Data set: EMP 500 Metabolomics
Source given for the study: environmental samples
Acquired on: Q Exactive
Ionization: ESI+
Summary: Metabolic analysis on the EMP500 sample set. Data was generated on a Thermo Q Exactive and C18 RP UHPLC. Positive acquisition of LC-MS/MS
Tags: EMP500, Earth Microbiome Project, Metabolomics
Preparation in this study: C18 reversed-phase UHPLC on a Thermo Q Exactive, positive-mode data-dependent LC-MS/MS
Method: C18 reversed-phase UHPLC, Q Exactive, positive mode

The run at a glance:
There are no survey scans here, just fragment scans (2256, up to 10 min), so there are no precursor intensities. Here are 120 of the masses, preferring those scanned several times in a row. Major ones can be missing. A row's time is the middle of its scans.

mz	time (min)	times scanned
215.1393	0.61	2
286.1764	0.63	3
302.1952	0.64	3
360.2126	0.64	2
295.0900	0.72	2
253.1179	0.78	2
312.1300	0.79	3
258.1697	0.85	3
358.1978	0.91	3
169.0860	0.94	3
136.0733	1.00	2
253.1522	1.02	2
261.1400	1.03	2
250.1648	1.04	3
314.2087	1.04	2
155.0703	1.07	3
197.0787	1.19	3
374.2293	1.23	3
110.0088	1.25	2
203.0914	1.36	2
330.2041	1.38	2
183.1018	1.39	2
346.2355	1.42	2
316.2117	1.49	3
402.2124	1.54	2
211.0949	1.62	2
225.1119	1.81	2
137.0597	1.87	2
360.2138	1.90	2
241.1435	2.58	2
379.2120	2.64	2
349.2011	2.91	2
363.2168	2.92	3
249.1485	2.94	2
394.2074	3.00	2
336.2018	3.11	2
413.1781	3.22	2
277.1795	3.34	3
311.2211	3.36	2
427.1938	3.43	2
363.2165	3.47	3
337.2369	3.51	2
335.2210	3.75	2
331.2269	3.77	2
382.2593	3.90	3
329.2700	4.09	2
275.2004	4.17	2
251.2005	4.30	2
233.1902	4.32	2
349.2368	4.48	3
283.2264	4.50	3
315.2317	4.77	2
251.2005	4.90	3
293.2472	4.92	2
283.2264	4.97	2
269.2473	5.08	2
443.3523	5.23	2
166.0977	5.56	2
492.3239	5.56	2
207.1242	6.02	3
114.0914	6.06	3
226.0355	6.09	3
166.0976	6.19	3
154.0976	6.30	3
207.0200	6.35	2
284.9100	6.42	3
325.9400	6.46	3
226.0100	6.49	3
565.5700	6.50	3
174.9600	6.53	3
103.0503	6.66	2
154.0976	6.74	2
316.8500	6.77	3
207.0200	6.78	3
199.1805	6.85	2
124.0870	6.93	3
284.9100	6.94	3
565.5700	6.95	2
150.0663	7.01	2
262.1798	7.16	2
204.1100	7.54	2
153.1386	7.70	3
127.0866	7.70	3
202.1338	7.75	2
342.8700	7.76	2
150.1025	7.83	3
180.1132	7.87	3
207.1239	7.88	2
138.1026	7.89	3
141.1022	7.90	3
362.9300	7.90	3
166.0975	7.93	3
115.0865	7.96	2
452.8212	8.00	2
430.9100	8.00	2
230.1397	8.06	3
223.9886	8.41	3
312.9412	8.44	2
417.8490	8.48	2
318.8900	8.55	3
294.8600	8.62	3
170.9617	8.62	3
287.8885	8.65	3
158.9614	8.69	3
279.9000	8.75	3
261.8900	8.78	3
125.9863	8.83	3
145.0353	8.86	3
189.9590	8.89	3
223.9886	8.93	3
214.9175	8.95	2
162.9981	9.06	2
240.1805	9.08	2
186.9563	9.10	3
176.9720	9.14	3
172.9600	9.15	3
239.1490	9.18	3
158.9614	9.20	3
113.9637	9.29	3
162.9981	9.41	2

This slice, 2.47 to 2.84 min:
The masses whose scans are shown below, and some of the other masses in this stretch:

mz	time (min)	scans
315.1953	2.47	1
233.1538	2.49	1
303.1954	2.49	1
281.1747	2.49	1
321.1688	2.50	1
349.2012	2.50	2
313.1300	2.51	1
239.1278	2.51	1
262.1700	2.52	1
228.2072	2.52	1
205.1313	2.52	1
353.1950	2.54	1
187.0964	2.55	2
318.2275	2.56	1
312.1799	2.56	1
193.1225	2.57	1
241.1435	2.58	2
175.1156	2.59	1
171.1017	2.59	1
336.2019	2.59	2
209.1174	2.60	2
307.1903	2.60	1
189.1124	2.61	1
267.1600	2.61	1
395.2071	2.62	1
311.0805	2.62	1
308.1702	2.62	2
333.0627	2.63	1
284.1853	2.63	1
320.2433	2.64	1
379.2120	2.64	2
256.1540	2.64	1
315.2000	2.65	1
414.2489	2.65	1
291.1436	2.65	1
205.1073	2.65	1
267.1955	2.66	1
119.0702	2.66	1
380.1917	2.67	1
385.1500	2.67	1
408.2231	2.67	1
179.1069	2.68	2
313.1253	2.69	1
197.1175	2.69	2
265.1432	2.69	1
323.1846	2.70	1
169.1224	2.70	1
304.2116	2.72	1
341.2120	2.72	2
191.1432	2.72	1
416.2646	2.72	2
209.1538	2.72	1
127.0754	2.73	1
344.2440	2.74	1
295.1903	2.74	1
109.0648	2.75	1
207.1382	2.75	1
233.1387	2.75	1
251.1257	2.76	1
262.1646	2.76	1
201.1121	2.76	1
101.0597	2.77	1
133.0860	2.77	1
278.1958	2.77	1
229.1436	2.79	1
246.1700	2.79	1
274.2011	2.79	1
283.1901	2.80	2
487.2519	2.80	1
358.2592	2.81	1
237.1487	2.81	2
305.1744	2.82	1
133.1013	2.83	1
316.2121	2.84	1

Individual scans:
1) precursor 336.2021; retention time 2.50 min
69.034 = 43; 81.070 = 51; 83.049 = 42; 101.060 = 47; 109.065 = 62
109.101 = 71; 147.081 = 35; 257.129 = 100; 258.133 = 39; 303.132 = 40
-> Composition C15H30NO7+; not identified further. This scan alone may not settle the call.
Peaks: 69.034 = C4H5O+; 81.070 = C6H9+; 83.049 = C5H7O+; 101.060 = C5H9O2+; 109.065 = C7H9O+; 109.101 = C8H13+; 147.081 = C10H11O+

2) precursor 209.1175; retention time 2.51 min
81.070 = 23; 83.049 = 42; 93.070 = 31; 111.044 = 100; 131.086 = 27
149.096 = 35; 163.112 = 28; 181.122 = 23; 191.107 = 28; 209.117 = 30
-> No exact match. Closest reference: Dihydrojasmonic Acid, CCCCCC1C(=O)CCC1CC(=O)O ([M+H-2H2O]+ 177.1274), shifted by +31.9898 (+O2). (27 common, 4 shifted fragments) Ion formula C12H17O3+. The link is tentative.
Peaks: 81.070 = C6H9+; 83.049 = C5H7O+; 93.070 = C7H9+; 111.044 = C6H7O2+ (C6H10O lost); 131.086 = C10H11+ (C2H6O3 lost); 149.096 = C10H13O+ (C2H4O2 lost); 181.122 = C11H17O2+ (CO lost); 191.107 = C12H15O2+ (H2O lost); 209.117 = C12H17O3+ precursor

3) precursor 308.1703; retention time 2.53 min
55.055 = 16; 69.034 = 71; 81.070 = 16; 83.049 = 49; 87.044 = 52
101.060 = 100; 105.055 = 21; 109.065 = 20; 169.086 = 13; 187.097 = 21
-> Ion C13H26NO7+, likely [M+NH4]+ of C13H22O7; structure open.
Peaks: 55.055 = C4H7+; 69.034 = C4H5O+; 81.070 = C6H9+; 83.049 = C5H7O+; 87.044 = C4H7O2+; 101.060 = C5H9O2+; 105.055 = C4H9O3+; 109.065 = C7H9O+; 169.086 = C9H13O3+; 187.097 = C9H15O4+
Ranked candidates for C13H22O7 [M+NH4]+: COC(=O)CC(C)OC(=O)CC(C)OC(=O)CC(C)O (11%); something else (89%)

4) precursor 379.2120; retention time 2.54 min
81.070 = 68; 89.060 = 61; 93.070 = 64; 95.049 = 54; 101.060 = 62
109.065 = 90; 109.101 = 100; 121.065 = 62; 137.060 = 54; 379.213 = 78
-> Composition C21H31O6+; not identified further.
Peaks: 81.070 = C6H9+; 93.070 = C7H9+; 95.049 = C6H7O+; 101.060 = C5H9O2+; 109.065 = C7H9O+; 109.101 = C8H13+; 121.065 = C8H9O+; 137.060 = C8H9O2+; 379.213 = C21H31O6+ precursor

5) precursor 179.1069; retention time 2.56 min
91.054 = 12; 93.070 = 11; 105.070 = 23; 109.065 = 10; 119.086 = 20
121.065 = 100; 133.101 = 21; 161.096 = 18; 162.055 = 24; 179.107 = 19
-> Composition C11H15O2+; not identified further.
Peaks: 91.054 = C7H7+ (C4H8O2 lost); 93.070 = C7H9+ (C4H6O2 lost); 105.070 = C8H9+ (C3H6O2 lost); 109.065 = C7H9O+ (C4H6O lost); 119.086 = C9H11+ (C2H4O2 lost); 121.065 = C8H9O+ (C3H6O lost); 133.101 = C10H13+ (CH2O2 lost); 161.096 = C11H13O+ (H2O lost); 179.107 = C11H15O2+ precursor

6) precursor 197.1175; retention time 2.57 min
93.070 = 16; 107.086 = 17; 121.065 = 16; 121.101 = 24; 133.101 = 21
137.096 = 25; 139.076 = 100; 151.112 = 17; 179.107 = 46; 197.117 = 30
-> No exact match. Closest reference: 5-(6-Methyl-6-hydroxyheptyl)furan-2(5H)-one, CC(C)(O)CCCCCC1C=CC(=O)O1 ([M+H-H2O]+ 195.1380), shifted by +1.9793 (+O -CH2). 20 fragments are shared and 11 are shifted. That gives C11H17O3+. The link is tentative.
Peaks: 93.070 = C7H9+; 107.086 = C8H11+ (C3H6O3 lost); 121.065 = C8H9O+ (C3H8O2 lost); 121.101 = C9H13+ (C2H4O3 lost); 133.101 = C10H13+ (CH2O2 + H2O lost); 137.096 = C9H13O+ (C2H4O2 lost); 139.076 = C8H11O2+ (C3H6O lost); 151.112 = C10H15O+ (CH2O2 lost); 179.107 = C11H15O2+ (H2O lost); 197.117 = C11H17O3+ precursor

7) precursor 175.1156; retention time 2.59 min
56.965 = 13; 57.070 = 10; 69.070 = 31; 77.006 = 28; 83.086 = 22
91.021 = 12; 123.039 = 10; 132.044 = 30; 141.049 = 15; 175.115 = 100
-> Best ion formula, uncertain: C9H19OS+.
Peaks: 57.070 = C4H9+; 69.070 = C5H9+; 77.006 = C2H5OS+ (C7H14 lost); 83.086 = C6H11+ (C3H8OS lost); 91.021 = C3H7OS+ (C6H12 lost); 175.115 = C9H19OS+ precursor

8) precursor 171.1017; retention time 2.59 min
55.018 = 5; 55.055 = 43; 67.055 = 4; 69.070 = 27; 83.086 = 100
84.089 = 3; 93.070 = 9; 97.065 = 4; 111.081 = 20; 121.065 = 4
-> Composition C9H15O3+; not identified further.
Peaks: 55.018 = C3H3O+; 55.055 = C4H7+; 69.070 = C5H9+; 83.086 = C6H11+ (C3H4O3 lost); 93.070 = C7H9+ (C2H6O3 lost); 111.081 = C7H11O+ (C2H4O2 lost)

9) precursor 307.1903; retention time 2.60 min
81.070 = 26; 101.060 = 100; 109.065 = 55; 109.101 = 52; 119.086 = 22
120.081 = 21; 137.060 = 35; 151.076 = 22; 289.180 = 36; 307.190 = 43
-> Precursor ion composition C18H27O4+; no structure assigned.
Peaks: 81.070 = C6H9+; 101.060 = C5H9O2+; 109.065 = C7H9O+; 109.101 = C8H13+; 119.086 = C9H11+; 137.060 = C8H9O2+; 151.076 = C9H11O2+; 289.180 = C18H25O3+ (H2O lost); 307.190 = C18H27O4+ precursor

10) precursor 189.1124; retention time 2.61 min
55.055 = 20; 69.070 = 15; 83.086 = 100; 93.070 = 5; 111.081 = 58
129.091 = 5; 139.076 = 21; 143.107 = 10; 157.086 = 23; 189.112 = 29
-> Composition C9H17O4+; not identified further.
Peaks: 55.055 = C4H7+; 69.070 = C5H9+; 83.086 = C6H11+; 93.070 = C7H9+; 111.081 = C7H11O+ (C2H6O3 lost); 129.091 = C7H13O2+ (C2H4O2 lost); 139.076 = C8H11O2+; 143.107 = C8H15O2+ (CH2O2 lost); 157.086 = C8H13O3+ (CH4O lost); 189.112 = C9H17O4+ precursor

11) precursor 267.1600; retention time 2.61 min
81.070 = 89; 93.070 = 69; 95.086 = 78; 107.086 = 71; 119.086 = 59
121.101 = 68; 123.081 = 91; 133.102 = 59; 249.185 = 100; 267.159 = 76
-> Composition C15H23O4+; not identified further.
Peaks: 81.070 = C6H9+; 93.070 = C7H9+; 95.086 = C7H11+; 107.086 = C8H11+; 119.086 = C9H11+; 121.101 = C9H13+; 123.081 = C8H11O+; 133.102 = C10H13+; 267.159 = C15H23O4+ precursor
Ranked candidates: Dihydroartemisinin, CC1CCC2C(C)C(O)OC3OC4(C)CCC1C32OO4 as [M+H-H2O]+ (6%); CC1=COC2OC3(C)CCC4C(C)CCC1C24OO3 as [M+H]+ (4%); something else (90%)

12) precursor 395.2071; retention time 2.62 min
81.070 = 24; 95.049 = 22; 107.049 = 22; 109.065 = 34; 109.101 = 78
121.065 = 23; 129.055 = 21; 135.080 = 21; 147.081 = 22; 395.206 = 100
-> Best ion formula, uncertain: C21H31O7+.
Peaks: 81.070 = C6H9+; 95.049 = C6H7O+; 107.049 = C7H7O+; 109.065 = C7H9O+; 109.101 = C8H13+; 121.065 = C8H9O+; 129.055 = C6H9O3+; 135.080 = C9H11O+; 147.081 = C10H11O+; 395.206 = C21H31O7+ precursor

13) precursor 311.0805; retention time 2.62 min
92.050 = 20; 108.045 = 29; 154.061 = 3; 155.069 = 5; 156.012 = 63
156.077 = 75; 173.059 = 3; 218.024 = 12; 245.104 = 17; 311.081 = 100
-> [M+H]+ of Sulfadimethoxine (C12H14N4O4S); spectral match. n1c(NS(=O)(=O)c2ccc(N)cc2)cc(OC)nc1OC Ambiguous: Sulfadoxine (COc1ncnc(NS(=O)(=O)c2ccc(N)cc2)c1OC) fits too.
Peaks: 92.050 = C6H6N+; 108.045 = C6H6NO+; 154.061 = C6H8N3O2+; 156.012 = C6H6NO2S+; 156.077 = C6H10N3O2+; 218.024 = C6H8N3O4S+ (C6H7N lost); 245.104 = C12H13N4O2+ (H2O2S lost); 311.081 = C12H15N4O4S+ precursor

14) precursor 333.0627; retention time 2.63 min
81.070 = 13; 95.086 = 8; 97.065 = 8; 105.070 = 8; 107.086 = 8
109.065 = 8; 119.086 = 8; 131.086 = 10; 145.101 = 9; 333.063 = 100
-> Appears at about the same time as scan 13, and together they fit one molecule, C12H14N4O4S, as [M+H]+ there and [M+Na]+ here. [M+Na]+ of C12H14N4O4S; probably Sulfadimethoxine, COc1cc(NS(=O)(=O)c2ccc(N)cc2)nc(OC)n1 or a near isomer. This ion alone may not settle the call.
Peaks: 81.070 = C6H9+; 95.086 = C7H11+; 97.065 = C6H9O+; 105.070 = C8H9+; 107.086 = C8H11+; 109.065 = C7H9O+; 119.086 = C9H11+; 131.086 = C10H11+; 333.063 = C12H14N4NaO4S+ precursor

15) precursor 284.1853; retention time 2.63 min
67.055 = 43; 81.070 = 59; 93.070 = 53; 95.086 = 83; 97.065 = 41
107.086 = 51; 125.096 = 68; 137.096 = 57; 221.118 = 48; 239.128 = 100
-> Composition C15H26NO4+; not identified further.
Peaks: 67.055 = C5H7+; 81.070 = C6H9+; 93.070 = C7H9+; 95.086 = C7H11+; 97.065 = C6H9O+; 107.086 = C8H11+; 125.096 = C8H13O+; 137.096 = C9H13O+; 221.118 = C13H17O3+; 239.128 = C13H19O4+ (C2H7N lost)

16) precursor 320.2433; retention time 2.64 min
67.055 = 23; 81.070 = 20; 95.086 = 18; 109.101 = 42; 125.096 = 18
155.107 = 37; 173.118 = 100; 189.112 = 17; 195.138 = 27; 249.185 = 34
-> A weak lead: FA 16:1;O3, C16H30O5, [M+NH4]+.
Peaks: 67.055 = C5H7+; 81.070 = C6H9+; 95.086 = C7H11+; 109.101 = C8H13+; 125.096 = C8H13O+; 155.107 = C9H15O2+; 173.118 = C9H17O3+; 189.112 = C9H17O4+; 249.185 = C16H25O2+

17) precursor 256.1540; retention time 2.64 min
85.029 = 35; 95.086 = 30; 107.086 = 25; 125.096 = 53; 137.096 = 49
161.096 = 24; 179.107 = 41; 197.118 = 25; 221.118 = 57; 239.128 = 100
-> Composition C13H22NO4+; not identified further.
Peaks: 85.029 = C4H5O2+; 95.086 = C7H11+; 107.086 = C8H11+; 125.096 = C8H13O+; 137.096 = C9H13O+; 161.096 = C11H13O+; 179.107 = C11H15O2+ (C2H7NO2 lost); 197.118 = C11H17O3+ (C2H5NO lost); 221.118 = C13H17O3+ (H2O + NH3 lost); 239.128 = C13H19O4+ (NH3 lost)

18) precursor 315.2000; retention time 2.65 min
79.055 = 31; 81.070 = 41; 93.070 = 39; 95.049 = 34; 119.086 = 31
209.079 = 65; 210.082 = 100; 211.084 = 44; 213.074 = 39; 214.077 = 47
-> By mass alone: 93.070 C7H9+, 81.070 C6H9+, 79.055 C6H7+. No confident formula. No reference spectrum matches.

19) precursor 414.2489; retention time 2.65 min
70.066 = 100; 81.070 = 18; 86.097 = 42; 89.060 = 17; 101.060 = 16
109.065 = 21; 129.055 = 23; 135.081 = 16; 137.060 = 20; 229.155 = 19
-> Best ion formula, uncertain: C21H36NO7+.
Peaks: 81.070 = C6H9+; 89.060 = C4H9O2+; 101.060 = C5H9O2+; 109.065 = C7H9O+; 129.055 = C6H9O3+; 135.081 = C9H11O+; 137.060 = C8H9O2+

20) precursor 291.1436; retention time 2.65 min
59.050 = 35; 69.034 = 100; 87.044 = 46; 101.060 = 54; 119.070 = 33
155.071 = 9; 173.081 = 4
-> Comes out with scan 3, and together they fit one molecule, C13H22O7, as [M+NH4]+ there and [M+H]+ here. [M+H]+ of C13H22O7; best candidate, uncertain: COC(=O)CC(C)OC(=O)CC(C)OC(=O)CC(C)O.
Peaks: 59.050 = C3H7O+; 69.034 = C4H5O+; 87.044 = C4H7O2+; 101.060 = C5H9O2+; 119.070 = C5H11O3+; 155.071 = C8H11O3+; 173.081 = C8H13O4+
Ranked candidates for C13H22O7 [M+H]+: COC(=O)CC(C)OC(=O)CC(C)OC(=O)CC(C)O (54%); 3-[3-(4-hydroxybutanoyloxy)pentanoyloxy]butanoic acid, CCC(CC(=O)OC(C)CC(=O)O)OC(=O)CCCO (4%); something else (42%)

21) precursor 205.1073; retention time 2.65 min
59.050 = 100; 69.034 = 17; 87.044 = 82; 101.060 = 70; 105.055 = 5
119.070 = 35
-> Ion C9H17O5+, likely [M+H]+ of C9H16O5; structure open.
Peaks: 59.050 = C3H7O+; 69.034 = C4H5O+; 87.044 = C4H7O2+; 101.060 = C5H9O2+; 105.055 = C4H9O3+; 119.070 = C5H11O3+ (C4H6O2 lost)
Ranked candidates for C9H16O5 [M+H]+: [(2R)-4-methoxy-4-oxobutan-2-yl] (3R)-3-hydroxybutanoate, COC(=O)CC(C)OC(=O)CC(C)O (in silico) (11%); something else (89%)

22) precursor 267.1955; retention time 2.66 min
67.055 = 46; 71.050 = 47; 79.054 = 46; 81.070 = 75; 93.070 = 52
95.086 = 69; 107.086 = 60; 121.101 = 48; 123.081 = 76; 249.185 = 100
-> Appears at about the same time as scan 16, and the two masses fit one molecule, C16H30O5, as [M+NH4]+ there and [M+H-2H2O]+ here. So this ion is probably C16H27O3+.
Peaks: 67.055 = C5H7+; 71.050 = C4H7O+; 79.054 = C6H7+; 81.070 = C6H9+; 93.070 = C7H9+; 95.086 = C7H11+; 107.086 = C8H11+; 121.101 = C9H13+; 123.081 = C8H11O+; 249.185 = C16H25O2+ (H2O lost)

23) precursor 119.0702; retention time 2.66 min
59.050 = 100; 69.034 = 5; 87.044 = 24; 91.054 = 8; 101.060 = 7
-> Composition C5H11O3+; not identified further.
Peaks: 59.050 = C3H7O+ (C2H4O2 lost); 69.034 = C4H5O+; 87.044 = C4H7O2+ (CH4O lost); 101.060 = C5H9O2+ (H2O lost)

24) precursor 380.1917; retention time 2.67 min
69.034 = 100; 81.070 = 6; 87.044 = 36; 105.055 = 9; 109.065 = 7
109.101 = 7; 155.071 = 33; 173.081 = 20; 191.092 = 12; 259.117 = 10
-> [M+NH4]+ of C16H26O9, probably CC(O)CC(=O)OC(C)CC(=O)OC(C)CC(=O)OC(C)CC(=O)O.
Peaks: 69.034 = C4H5O+; 81.070 = C6H9+; 87.044 = C4H7O2+; 105.055 = C4H9O3+; 109.065 = C7H9O+; 109.101 = C8H13+; 155.071 = C8H11O3+; 173.081 = C8H13O4+; 191.092 = C8H15O5+; 259.117 = C12H19O6+
Ranked candidates for C16H26O9 [M+NH4]+: CC(O)CC(=O)OC(C)CC(=O)OC(C)CC(=O)OC(C)CC(=O)O (75%); something else (25%)

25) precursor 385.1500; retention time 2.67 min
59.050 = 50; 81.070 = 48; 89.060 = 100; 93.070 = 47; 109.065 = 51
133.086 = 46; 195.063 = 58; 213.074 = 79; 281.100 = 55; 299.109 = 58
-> Elutes with scan 24, and together they fit one molecule, C16H26O9, as [M+NH4]+ there and [M+Na]+ here. From this scan alone: By mass alone: 93.070 C7H9+, 89.060 C4H9O2+, 81.070 C6H9+, 59.050 C3H7O+. No confident formula. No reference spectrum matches.

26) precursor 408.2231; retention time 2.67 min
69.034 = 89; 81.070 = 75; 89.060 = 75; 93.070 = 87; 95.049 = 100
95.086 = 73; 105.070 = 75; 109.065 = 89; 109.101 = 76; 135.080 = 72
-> Composition C18H34NO9+; not identified further. This scan alone may not settle the call.
Peaks: 69.034 = C4H5O+; 81.070 = C6H9+; 89.060 = C4H9O2+; 93.070 = C7H9+; 95.049 = C6H7O+; 95.086 = C7H11+; 105.070 = C8H9+; 109.065 = C7H9O+; 109.101 = C8H13+; 135.080 = C9H11O+

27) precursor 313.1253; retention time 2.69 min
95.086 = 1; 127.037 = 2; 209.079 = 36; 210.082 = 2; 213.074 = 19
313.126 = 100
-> Comes out with scan 20, and together they fit one molecule, C13H22O7, as [M+H]+ there and [M+Na]+ here. [M+Na]+ of C13H22O7; best candidate, uncertain: COC(=O)CC(C)OC(=O)CC(C)OC(=O)CC(C)O.
Peaks: 127.037 = C4H8NaO3+; 209.079 = C9H14NaO4+; 213.074 = C8H14NaO5+; 313.126 = C13H22NaO7+ precursor
Ranked candidates for C13H22O7 [M+Na]+: COC(=O)CC(C)OC(=O)CC(C)OC(=O)CC(C)O (60%); something else (40%)

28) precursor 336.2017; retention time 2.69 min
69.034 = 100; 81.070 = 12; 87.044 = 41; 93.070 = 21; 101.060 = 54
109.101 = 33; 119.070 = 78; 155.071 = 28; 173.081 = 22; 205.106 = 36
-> Ion C15H30NO7+, likely [M+NH4]+ of C15H26O7; structure open.
Peaks: 69.034 = C4H5O+; 81.070 = C6H9+; 87.044 = C4H7O2+; 93.070 = C7H9+; 101.060 = C5H9O2+; 109.101 = C8H13+; 119.070 = C5H11O3+; 155.071 = C8H11O3+; 173.081 = C8H13O4+; 205.106 = C9H17O5+

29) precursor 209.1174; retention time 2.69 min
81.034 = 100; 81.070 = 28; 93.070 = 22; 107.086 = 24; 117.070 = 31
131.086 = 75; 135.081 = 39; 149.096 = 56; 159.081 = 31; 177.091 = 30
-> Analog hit: Methyl jasmonate | CCC=CCC1C(=O)CCC1CC(=O)OC | [M+H]+ | delta -16.0313 | -CH4. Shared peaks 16, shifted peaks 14. So [M+H]+ of C12H16O3. The link is tentative.
Peaks: 81.034 = C5H5O+; 81.070 = C6H9+; 93.070 = C7H9+; 107.086 = C8H11+; 117.070 = C9H9+ (C3H8O3 lost); 131.086 = C10H11+ (C2H6O3 lost); 135.081 = C9H11O+ (C3H6O2 lost); 149.096 = C10H13O+ (C2H4O2 lost); 159.081 = C11H11O+; 177.091 = C11H13O2+ (CH4O lost)

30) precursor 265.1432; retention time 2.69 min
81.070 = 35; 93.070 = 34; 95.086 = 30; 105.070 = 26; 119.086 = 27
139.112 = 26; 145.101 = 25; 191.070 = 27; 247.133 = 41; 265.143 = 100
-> Composition C15H21O4+; not identified further.
Peaks: 81.070 = C6H9+; 93.070 = C7H9+; 95.086 = C7H11+; 105.070 = C8H9+; 119.086 = C9H11+; 139.112 = C9H15O+; 145.101 = C11H13+; 191.070 = C11H11O3+ (C4H10O lost); 247.133 = C15H19O3+ (H2O lost); 265.143 = C15H21O4+ precursor

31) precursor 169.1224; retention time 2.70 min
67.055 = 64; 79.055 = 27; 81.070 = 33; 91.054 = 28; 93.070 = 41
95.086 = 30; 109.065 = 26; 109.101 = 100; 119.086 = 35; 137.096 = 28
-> Composition C10H17O2+; not identified further.
Peaks: 67.055 = C5H7+; 79.055 = C6H7+ (C4H10O2 lost); 81.070 = C6H9+ (C4H8O2 lost); 91.054 = C7H7+; 93.070 = C7H9+ (C3H8O2 lost); 95.086 = C7H11+ (C3H6O2 lost); 109.065 = C7H9O+ (C3H8O lost); 109.101 = C8H13+ (C2H4O2 lost); 119.086 = C9H11+; 137.096 = C9H13O+ (CH4O lost)

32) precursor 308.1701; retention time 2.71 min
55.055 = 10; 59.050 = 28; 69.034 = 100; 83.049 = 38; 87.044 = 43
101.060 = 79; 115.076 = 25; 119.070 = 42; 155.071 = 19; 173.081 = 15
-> Elutes with scan 20, and together they fit one molecule, C13H22O7, as [M+H]+ there and [M+NH4]+ here. The ion is then C13H26NO7+.
Peaks: 55.055 = C4H7+; 59.050 = C3H7O+; 69.034 = C4H5O+; 83.049 = C5H7O+; 87.044 = C4H7O2+; 101.060 = C5H9O2+; 115.076 = C6H11O2+; 119.070 = C5H11O3+; 155.071 = C8H11O3+; 173.081 = C8H13O4+
Ranked candidates for C13H22O7 [M+NH4]+: COC(=O)CC(C)OC(=O)CC(C)OC(=O)CC(C)O (11%); something else (89%)

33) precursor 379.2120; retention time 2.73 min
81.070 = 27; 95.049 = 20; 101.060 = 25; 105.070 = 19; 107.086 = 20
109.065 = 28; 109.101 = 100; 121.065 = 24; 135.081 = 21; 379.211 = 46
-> Composition C21H31O6+; not identified further.
Peaks: 81.070 = C6H9+; 95.049 = C6H7O+; 101.060 = C5H9O2+; 105.070 = C8H9+; 107.086 = C8H11+; 109.065 = C7H9O+; 109.101 = C8H13+; 121.065 = C8H9O+; 135.081 = C9H11O+; 379.211 = C21H31O6+ precursor

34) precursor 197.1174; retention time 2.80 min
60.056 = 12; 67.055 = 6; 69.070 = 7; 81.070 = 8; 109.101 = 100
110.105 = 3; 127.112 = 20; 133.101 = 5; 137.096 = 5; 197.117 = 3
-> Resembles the [M+H]+ spectrum of FA 9:2 (m/z 155.1067); the precursor differs by +C2H2O. 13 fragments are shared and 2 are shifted. Formula C11H16O3, [M+H]+. The link is tentative.
Peaks: 67.055 = C5H7+; 69.070 = C5H9+; 81.070 = C6H9+; 109.101 = C8H13+ (C3H4O3 lost); 137.096 = C9H13O+ (C2H4O2 lost); 197.117 = C11H17O3+ precursor

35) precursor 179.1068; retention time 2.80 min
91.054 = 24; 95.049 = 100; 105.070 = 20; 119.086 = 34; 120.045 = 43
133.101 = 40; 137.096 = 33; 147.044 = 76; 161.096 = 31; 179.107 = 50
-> Composition C11H15O2+; not identified further.
Peaks: 91.054 = C7H7+ (C4H8O2 lost); 95.049 = C6H7O+ (C5H8O lost); 105.070 = C8H9+ (C3H6O2 lost); 119.086 = C9H11+ (C2H4O2 lost); 133.101 = C10H13+ (CH2O2 lost); 137.096 = C9H13O+ (C2H2O lost); 161.096 = C11H13O+ (H2O lost); 179.107 = C11H15O2+ precursor

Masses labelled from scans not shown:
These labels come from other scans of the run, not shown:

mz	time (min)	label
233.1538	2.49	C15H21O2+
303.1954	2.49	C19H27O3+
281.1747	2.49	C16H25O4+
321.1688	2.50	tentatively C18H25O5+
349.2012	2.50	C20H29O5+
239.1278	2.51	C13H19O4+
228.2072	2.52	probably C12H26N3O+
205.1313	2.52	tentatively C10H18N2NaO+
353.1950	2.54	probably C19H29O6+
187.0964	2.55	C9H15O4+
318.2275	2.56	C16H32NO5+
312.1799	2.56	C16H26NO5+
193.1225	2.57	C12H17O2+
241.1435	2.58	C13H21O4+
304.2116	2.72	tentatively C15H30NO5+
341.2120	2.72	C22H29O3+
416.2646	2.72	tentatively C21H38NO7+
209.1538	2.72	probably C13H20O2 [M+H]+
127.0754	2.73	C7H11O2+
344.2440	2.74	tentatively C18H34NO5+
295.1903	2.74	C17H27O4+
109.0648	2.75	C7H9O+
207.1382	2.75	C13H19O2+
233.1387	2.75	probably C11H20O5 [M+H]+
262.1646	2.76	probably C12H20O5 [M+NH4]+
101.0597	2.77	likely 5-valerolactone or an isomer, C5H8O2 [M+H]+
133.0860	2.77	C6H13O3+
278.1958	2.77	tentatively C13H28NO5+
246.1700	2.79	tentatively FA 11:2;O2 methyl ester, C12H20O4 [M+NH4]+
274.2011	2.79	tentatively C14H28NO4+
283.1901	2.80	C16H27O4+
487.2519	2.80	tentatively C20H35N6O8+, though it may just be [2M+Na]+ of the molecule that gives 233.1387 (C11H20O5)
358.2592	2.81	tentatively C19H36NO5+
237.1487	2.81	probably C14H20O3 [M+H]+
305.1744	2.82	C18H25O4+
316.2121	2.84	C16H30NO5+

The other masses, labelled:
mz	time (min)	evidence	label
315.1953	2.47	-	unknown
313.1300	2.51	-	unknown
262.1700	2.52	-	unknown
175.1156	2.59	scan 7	tentatively C9H19OS+
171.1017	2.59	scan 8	C9H15O3+
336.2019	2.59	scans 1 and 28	probably C15H26O7 [M+NH4]+
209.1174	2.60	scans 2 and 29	probably C12H16O3 [M+H]+
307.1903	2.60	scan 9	C18H27O4+
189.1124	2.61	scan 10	C9H17O4+
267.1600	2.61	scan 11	C15H23O4+
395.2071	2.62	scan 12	tentatively C21H31O7+
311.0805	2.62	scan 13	putatively Sulfadimethoxine or an isomer, C12H14N4O4S [M+H]+, often an added standard
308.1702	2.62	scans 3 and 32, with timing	probably [M+NH4]+ of the molecule that gives 291.1436 (tentatively COC(=O)CC(C)OC(=O)CC(C)OC(=O)CC(C)O)
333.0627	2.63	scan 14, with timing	probably [M+Na]+ of the molecule that gives 311.0805 (putatively Sulfadimethoxine or an isomer), often an added standard
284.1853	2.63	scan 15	C15H26NO4+
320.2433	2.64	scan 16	tentatively FA 16:1;O3, C16H30O5 [M+NH4]+
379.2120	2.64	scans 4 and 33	C21H31O6+
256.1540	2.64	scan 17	C13H22NO4+
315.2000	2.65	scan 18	unknown
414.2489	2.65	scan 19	tentatively C21H36NO7+
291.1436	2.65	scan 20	tentatively COC(=O)CC(C)OC(=O)CC(C)OC(=O)CC(C)O, C13H22O7 [M+H]+
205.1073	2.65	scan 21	probably C9H16O5 [M+H]+
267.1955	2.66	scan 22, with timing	probably [M+H-2H2O]+ of the molecule that gives 320.2433 (tentatively FA 16:1;O3)
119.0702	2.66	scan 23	C5H11O3+
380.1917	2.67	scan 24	likely CC(O)CC(=O)OC(C)CC(=O)OC(C)CC(=O)OC(C)CC(=O)O, C16H26O9 [M+NH4]+
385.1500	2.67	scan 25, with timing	probably [M+Na]+ of the molecule that gives 380.1917 (C16H26O9)
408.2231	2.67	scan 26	probably C18H34NO9+
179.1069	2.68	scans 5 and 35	C11H15O2+
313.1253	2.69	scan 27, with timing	probably [M+Na]+ of the molecule that gives 291.1436 (tentatively COC(=O)CC(C)OC(=O)CC(C)OC(=O)CC(C)O)
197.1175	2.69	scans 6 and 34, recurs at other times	probably C11H16O3 [M+H]+ (perhaps background, or a peak's tail)
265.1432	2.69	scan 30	C15H21O4+
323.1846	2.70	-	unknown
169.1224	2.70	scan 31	C10H17O2+
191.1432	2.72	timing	probably [M+H-H2O]+ of the molecule that gives 209.1538 (C13H20O2)
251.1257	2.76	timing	probably [M+Na]+ of the molecule that gives 246.1700 (tentatively FA 11:2;O2 methyl ester)
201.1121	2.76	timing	probably [2M+H]+ of the molecule that gives 101.0597 (likely 5-valerolactone or an isomer)
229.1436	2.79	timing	probably [M+H]+ of the molecule that gives 246.1700 (tentatively FA 11:2;O2 methyl ester)
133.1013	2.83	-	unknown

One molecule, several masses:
- At 2.62 min, 2 masses probably come from one molecule, putatively Sulfadimethoxine or an isomer (C12H14N4O4S), often an added standard: 311.0805 [M+H]+ and 333.0627 [M+Na]+.
- At 2.64 min, 2 masses probably come from one molecule, tentatively FA 16:1;O3 (C16H30O5): 320.2433 [M+NH4]+ and 267.1955 [M+H-2H2O]+.
- At 2.65 min, 3 masses probably come from one molecule, tentatively COC(=O)CC(C)OC(=O)CC(C)OC(=O)CC(C)O (C13H22O7): 291.1436 [M+H]+, 313.1253 [M+Na]+ and 308.1702 [M+NH4]+.
- At 2.67 min, 2 masses probably come from one molecule, likely CC(O)CC(=O)OC(C)CC(=O)OC(C)CC(=O)OC(C)CC(=O)O (C16H26O9): 380.1917 [M+NH4]+ and 385.1500 [M+Na]+.
- At 2.72 min, 2 masses probably come from one molecule, C13H20O2: 209.1538 [M+H]+ and 191.1432 [M+H-H2O]+.
- At 2.77 min, 2 masses probably come from one molecule, likely 5-valerolactone or an isomer (C5H8O2): 101.0597 [M+H]+ and 201.1121 [2M+H]+.
- At 2.79 min, 3 masses probably come from one molecule, tentatively FA 11:2;O2 methyl ester (C12H20O4): 246.1700 [M+NH4]+, 229.1436 [M+H]+ and 251.1257 [M+Na]+.